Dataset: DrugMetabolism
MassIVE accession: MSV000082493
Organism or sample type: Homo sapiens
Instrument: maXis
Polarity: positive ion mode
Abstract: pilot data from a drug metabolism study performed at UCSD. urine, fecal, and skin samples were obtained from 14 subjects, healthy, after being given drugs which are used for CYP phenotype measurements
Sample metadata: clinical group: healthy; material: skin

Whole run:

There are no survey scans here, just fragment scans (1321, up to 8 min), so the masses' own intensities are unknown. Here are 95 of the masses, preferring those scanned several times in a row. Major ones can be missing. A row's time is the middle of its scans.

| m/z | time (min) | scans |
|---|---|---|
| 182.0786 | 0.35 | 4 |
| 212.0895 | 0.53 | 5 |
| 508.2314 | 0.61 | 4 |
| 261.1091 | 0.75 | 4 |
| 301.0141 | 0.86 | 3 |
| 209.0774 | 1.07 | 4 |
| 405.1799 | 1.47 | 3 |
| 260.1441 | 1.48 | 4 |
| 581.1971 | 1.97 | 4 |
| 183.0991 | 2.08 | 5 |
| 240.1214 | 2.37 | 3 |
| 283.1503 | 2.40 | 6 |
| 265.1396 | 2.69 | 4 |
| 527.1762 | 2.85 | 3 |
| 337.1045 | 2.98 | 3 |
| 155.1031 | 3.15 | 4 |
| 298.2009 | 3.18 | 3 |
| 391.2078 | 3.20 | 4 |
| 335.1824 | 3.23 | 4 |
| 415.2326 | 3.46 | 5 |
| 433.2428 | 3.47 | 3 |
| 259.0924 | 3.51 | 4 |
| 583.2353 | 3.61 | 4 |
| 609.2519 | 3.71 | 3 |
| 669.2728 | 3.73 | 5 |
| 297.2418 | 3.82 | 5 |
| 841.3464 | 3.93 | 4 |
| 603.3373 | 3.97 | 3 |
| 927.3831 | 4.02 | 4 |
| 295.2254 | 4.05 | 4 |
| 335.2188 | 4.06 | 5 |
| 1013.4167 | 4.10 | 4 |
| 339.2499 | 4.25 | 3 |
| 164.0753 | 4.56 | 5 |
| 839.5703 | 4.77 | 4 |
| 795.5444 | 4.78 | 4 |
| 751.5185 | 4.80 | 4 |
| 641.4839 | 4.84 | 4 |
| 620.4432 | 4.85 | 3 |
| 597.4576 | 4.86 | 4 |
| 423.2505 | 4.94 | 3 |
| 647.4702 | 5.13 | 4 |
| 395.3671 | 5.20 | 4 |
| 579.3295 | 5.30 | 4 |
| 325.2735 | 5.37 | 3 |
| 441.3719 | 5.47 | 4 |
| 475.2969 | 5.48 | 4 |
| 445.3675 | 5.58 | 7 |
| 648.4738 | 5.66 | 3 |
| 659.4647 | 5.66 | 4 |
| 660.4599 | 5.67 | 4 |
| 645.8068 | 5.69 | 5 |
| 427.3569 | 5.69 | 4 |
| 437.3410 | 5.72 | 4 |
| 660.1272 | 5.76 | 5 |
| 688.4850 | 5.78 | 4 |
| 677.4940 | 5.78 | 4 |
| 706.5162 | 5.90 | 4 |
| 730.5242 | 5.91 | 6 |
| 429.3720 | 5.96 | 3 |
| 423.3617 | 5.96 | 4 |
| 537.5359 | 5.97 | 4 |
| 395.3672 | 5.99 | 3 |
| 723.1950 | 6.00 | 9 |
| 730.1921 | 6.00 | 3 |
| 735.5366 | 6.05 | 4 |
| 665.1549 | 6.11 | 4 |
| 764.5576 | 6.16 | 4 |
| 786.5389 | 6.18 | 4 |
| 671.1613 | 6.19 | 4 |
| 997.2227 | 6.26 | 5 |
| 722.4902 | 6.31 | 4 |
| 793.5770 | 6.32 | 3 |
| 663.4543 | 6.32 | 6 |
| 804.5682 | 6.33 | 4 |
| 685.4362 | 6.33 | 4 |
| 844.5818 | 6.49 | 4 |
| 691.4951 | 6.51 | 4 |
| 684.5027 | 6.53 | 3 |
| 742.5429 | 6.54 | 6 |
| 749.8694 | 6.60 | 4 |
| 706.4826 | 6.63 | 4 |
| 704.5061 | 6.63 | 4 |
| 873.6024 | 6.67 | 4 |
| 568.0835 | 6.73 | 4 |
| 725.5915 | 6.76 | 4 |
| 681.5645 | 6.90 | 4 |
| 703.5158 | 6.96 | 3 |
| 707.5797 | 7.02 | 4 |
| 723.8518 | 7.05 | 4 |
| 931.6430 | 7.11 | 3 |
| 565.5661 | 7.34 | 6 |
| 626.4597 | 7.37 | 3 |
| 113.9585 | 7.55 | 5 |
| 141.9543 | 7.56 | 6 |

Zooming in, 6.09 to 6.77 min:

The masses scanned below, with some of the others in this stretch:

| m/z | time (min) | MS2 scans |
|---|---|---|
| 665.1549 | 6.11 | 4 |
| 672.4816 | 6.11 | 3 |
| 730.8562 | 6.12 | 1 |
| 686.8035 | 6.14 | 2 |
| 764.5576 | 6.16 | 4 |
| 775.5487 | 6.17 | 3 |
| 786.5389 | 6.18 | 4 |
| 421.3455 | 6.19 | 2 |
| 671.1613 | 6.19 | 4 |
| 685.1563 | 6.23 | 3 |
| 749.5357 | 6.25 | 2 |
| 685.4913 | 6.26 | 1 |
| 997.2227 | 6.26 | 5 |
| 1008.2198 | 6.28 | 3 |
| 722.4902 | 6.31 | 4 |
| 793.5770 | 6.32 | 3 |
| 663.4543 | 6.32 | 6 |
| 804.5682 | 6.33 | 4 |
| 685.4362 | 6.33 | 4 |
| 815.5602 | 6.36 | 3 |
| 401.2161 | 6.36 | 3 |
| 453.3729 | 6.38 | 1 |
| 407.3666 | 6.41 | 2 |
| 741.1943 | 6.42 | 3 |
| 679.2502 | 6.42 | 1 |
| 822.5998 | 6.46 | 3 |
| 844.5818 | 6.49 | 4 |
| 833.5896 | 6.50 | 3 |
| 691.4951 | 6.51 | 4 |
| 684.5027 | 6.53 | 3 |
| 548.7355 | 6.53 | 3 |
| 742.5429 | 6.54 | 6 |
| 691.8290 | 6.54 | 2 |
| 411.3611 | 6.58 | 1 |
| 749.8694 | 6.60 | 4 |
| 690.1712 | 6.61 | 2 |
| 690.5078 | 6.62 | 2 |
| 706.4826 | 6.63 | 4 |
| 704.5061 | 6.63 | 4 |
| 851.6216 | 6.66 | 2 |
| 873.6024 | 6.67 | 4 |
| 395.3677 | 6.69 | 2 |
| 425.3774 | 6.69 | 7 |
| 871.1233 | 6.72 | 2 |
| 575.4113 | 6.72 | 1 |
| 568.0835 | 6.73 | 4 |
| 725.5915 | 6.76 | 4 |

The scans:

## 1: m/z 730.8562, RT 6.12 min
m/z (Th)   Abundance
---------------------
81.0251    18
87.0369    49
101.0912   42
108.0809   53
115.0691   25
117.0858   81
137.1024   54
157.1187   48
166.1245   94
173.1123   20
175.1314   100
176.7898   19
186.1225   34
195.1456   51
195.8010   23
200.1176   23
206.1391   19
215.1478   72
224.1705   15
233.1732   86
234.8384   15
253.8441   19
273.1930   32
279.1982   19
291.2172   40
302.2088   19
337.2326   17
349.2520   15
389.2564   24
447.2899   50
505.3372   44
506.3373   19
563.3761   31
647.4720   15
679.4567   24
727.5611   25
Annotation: Low-mass fragments fit 108.0809 C7H10N+. No confident formula. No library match.

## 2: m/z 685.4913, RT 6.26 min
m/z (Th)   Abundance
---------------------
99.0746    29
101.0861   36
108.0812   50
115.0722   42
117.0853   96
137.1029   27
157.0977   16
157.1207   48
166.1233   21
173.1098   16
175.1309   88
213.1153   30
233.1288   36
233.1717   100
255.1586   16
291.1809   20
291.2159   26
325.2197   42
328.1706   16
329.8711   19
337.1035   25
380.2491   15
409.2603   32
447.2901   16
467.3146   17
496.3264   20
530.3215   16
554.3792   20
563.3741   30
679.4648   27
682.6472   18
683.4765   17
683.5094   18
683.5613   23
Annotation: Low-mass fragments fit 166.1233 C10H16NO+, 108.0812 C7H10N+. No confident formula. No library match.

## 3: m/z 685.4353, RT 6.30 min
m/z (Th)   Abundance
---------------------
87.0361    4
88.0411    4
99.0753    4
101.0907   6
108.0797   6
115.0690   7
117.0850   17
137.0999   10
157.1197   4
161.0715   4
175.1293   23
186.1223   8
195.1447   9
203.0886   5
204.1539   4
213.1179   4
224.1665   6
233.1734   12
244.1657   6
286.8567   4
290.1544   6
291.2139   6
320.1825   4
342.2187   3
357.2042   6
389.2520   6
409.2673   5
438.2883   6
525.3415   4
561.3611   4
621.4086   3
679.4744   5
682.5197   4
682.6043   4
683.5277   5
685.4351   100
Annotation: The ion is C42H63NaO4P+. This ion alone may not settle the call.

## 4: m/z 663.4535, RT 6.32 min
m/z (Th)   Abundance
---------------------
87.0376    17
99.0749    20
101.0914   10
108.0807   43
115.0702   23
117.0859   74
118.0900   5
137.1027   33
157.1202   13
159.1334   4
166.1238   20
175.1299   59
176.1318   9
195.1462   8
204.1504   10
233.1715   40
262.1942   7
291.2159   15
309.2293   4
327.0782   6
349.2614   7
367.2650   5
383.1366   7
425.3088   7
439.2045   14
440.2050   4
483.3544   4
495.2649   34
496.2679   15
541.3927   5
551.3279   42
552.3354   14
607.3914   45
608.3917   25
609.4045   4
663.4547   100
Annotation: The ion is C42H64O4P+. A better scan would help confirm this. Some main peaks are unassigned, so the spectrum may be mixed.

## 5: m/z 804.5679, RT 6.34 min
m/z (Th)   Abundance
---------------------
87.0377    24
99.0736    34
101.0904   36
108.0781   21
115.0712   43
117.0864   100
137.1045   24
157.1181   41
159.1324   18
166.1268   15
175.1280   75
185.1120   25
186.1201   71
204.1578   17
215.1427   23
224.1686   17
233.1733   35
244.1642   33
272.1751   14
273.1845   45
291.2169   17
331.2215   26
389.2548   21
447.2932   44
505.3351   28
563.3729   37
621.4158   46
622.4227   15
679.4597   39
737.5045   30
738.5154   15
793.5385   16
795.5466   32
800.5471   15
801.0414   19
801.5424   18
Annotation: Best ion formula, uncertain: C45H79N3O7P+. This ion alone may not settle the call.

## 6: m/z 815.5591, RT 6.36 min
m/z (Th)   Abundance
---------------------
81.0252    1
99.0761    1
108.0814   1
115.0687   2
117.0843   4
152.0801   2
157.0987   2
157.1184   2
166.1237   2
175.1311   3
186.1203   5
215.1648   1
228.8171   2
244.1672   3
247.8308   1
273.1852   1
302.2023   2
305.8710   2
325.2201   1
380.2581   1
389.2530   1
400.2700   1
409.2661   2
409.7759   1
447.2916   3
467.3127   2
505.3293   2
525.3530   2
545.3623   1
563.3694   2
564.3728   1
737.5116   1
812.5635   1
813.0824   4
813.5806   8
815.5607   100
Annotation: Best ion formula, uncertain: C46H81NaO8P+. This ion alone may not settle the call.

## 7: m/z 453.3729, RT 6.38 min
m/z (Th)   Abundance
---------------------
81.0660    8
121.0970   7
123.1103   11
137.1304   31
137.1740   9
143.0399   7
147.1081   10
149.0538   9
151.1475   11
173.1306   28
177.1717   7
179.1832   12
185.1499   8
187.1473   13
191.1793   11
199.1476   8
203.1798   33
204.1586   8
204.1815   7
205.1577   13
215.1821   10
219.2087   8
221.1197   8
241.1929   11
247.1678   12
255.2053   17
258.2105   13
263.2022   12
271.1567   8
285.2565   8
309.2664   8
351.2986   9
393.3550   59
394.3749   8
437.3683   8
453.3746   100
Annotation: Best ion formula, uncertain: C31H49O2+.

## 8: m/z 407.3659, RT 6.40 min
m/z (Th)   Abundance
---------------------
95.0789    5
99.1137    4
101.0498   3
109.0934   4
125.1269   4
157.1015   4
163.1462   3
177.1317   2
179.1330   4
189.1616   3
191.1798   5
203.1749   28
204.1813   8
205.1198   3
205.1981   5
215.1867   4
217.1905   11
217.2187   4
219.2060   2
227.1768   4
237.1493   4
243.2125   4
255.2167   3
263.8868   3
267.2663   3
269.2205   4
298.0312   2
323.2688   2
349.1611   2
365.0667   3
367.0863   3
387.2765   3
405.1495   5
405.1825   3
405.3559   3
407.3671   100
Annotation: Best ion formula, uncertain: C30H47+. A better scan would help confirm this.

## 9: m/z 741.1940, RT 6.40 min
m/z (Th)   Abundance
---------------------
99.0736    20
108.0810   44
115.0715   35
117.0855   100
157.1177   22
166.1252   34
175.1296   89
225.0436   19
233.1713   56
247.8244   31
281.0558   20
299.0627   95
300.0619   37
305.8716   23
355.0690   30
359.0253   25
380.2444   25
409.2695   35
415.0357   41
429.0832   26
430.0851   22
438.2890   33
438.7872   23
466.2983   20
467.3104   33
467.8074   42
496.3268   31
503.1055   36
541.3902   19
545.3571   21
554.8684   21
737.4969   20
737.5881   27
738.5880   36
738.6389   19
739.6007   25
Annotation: Likely siloxane background ion. A better scan would help confirm this. Confidence 0.93.

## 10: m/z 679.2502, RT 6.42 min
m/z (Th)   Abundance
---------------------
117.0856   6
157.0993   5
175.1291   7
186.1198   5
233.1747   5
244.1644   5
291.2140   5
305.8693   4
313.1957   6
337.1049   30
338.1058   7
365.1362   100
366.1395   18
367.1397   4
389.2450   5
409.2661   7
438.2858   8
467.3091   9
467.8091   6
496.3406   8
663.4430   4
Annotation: No confident formula. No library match.

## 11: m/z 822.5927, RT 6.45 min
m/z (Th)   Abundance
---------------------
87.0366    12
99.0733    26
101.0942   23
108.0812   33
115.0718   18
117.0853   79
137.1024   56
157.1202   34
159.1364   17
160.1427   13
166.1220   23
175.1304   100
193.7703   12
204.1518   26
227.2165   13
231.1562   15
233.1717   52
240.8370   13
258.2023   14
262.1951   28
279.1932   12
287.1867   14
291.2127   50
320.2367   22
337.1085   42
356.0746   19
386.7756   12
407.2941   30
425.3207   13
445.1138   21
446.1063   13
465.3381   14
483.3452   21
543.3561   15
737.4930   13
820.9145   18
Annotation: Low-mass fragments fit 160.1427 C7H18N3O+, 108.0812 C7H10N+. No confident formula. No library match.

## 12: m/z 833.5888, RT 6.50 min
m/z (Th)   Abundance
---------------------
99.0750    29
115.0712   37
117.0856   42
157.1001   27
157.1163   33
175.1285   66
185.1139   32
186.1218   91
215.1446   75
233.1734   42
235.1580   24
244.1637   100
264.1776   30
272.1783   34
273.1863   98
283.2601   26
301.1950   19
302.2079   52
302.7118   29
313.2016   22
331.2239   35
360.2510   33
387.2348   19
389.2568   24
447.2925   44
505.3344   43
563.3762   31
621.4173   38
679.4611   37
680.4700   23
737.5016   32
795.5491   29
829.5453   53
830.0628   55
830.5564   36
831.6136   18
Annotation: A weak lead: PC 40:7, C48H82NO8P, [M+H]+. What was isolated is the M+1 isotope of that ion. Confidence 0.58.

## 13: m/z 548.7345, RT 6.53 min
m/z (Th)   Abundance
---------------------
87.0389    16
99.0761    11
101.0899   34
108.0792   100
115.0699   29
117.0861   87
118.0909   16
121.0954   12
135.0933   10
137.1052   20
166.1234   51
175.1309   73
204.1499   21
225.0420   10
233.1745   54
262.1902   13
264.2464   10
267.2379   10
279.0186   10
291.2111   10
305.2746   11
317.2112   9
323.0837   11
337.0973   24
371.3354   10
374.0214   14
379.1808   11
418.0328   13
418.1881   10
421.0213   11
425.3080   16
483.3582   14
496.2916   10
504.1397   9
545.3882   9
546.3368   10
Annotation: Low-mass fragments fit 166.1234 C10H16NO+, 121.0954 C4H13N2O2+. No confident formula. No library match.

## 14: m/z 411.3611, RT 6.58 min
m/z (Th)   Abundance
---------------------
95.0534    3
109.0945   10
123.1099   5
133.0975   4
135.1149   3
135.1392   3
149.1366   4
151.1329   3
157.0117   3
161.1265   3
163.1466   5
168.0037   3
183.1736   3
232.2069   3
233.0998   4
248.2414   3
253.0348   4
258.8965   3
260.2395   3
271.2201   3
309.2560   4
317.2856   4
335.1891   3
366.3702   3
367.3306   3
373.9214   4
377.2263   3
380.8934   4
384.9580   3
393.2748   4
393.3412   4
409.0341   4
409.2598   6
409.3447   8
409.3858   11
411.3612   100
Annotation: Best ion formula, uncertain: C29H47O+. A better scan would help confirm this.

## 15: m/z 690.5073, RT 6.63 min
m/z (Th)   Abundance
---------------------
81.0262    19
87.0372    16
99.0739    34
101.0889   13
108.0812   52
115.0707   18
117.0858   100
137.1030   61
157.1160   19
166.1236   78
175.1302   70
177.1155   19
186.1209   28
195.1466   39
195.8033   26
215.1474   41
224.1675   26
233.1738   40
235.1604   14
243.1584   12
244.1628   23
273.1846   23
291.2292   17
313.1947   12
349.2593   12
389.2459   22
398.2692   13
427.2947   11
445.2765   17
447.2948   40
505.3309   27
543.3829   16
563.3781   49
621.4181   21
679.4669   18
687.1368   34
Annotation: Low-mass fragments fit 166.1236 C10H16NO+, 108.0812 C7H10N+. No confident formula. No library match.

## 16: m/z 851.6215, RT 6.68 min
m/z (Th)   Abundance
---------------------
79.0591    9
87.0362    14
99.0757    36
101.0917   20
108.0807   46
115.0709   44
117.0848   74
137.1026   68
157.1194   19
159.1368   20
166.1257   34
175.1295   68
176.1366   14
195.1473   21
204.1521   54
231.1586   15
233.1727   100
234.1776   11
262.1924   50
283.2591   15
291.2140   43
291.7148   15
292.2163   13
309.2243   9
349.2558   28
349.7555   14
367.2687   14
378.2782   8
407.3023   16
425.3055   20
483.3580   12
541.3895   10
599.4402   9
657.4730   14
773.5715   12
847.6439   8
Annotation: Neutral losses: C6H6 to 773.5715. Low-mass fragments fit 108.0807 C7H10N+. No confident formula. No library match.

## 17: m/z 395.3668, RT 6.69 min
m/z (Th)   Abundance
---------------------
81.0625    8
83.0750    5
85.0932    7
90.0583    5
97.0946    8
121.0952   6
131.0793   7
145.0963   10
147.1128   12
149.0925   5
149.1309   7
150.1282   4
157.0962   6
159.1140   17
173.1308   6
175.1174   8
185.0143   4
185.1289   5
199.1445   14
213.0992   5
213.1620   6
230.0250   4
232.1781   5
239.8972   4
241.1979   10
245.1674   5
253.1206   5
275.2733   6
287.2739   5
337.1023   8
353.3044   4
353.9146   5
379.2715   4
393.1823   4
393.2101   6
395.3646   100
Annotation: Best ion formula, uncertain: C29H47+. A better scan would help confirm this.

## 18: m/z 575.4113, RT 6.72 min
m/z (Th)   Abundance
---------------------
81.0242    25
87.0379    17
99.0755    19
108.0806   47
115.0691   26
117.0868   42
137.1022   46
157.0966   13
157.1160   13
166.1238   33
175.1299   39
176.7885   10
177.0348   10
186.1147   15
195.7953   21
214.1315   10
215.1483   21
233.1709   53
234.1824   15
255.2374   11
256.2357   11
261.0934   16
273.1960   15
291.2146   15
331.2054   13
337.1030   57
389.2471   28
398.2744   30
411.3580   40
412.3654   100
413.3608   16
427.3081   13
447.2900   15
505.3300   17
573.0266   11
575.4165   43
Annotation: Neutral losses: C6H10O5 to 413.3608. Low-mass fragments fit 108.0806 C7H10N+. No confident formula. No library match.

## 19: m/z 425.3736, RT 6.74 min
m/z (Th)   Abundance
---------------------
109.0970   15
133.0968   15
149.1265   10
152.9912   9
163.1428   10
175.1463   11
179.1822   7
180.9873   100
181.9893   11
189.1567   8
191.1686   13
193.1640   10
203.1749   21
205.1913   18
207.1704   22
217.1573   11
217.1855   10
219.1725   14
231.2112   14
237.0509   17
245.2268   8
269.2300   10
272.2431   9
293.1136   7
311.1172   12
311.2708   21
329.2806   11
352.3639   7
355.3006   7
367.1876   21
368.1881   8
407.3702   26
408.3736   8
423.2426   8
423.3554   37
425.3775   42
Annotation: The ion is C30H49O+. A better scan would help confirm this. Some main peaks are unassigned, so the spectrum may be mixed.

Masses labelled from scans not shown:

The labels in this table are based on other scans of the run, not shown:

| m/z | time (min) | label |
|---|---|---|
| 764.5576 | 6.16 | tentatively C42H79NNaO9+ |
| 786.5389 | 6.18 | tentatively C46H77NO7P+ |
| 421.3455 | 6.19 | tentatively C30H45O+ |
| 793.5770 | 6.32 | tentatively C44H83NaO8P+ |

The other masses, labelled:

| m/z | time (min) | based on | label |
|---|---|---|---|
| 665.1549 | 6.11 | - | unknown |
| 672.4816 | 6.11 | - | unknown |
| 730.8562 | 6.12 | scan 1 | unknown |
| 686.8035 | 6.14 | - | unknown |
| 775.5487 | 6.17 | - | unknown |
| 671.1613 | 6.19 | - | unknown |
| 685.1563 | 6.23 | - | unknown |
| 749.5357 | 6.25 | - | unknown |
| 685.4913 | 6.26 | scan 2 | unknown |
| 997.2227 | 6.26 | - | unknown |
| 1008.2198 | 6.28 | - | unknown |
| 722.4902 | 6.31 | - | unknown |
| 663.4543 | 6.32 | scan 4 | probably C42H64O4P+ (the spectrum may be mixed) |
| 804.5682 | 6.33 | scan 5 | tentatively C45H79N3O7P+ |
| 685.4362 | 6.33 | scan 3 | probably C42H63NaO4P+ |
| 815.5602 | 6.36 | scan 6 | tentatively C46H81NaO8P+ |
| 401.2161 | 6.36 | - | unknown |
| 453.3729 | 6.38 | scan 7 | tentatively C31H49O2+ |
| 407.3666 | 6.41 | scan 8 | tentatively C30H47+ |
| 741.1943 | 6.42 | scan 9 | probably a siloxane background ion |
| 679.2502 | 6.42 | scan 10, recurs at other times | unknown (perhaps background, or a peak's tail) |
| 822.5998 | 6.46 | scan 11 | unknown |
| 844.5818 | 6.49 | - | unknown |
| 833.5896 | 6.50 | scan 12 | perhaps an isotope peak of C48H83NO8P+ |
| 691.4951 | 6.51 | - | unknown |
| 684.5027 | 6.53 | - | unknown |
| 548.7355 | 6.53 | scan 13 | unknown |
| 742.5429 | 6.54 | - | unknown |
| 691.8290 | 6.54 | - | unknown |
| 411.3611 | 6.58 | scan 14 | tentatively C29H47O+ |
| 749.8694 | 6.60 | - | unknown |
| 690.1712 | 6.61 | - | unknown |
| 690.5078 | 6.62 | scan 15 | unknown |
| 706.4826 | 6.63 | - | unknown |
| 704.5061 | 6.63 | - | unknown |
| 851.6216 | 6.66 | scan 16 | unknown |
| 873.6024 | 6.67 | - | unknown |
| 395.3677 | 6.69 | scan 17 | tentatively C29H47+ |
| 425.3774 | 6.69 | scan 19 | probably C30H49O+ (the spectrum may be mixed) |
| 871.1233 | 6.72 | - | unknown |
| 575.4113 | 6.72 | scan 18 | unknown |
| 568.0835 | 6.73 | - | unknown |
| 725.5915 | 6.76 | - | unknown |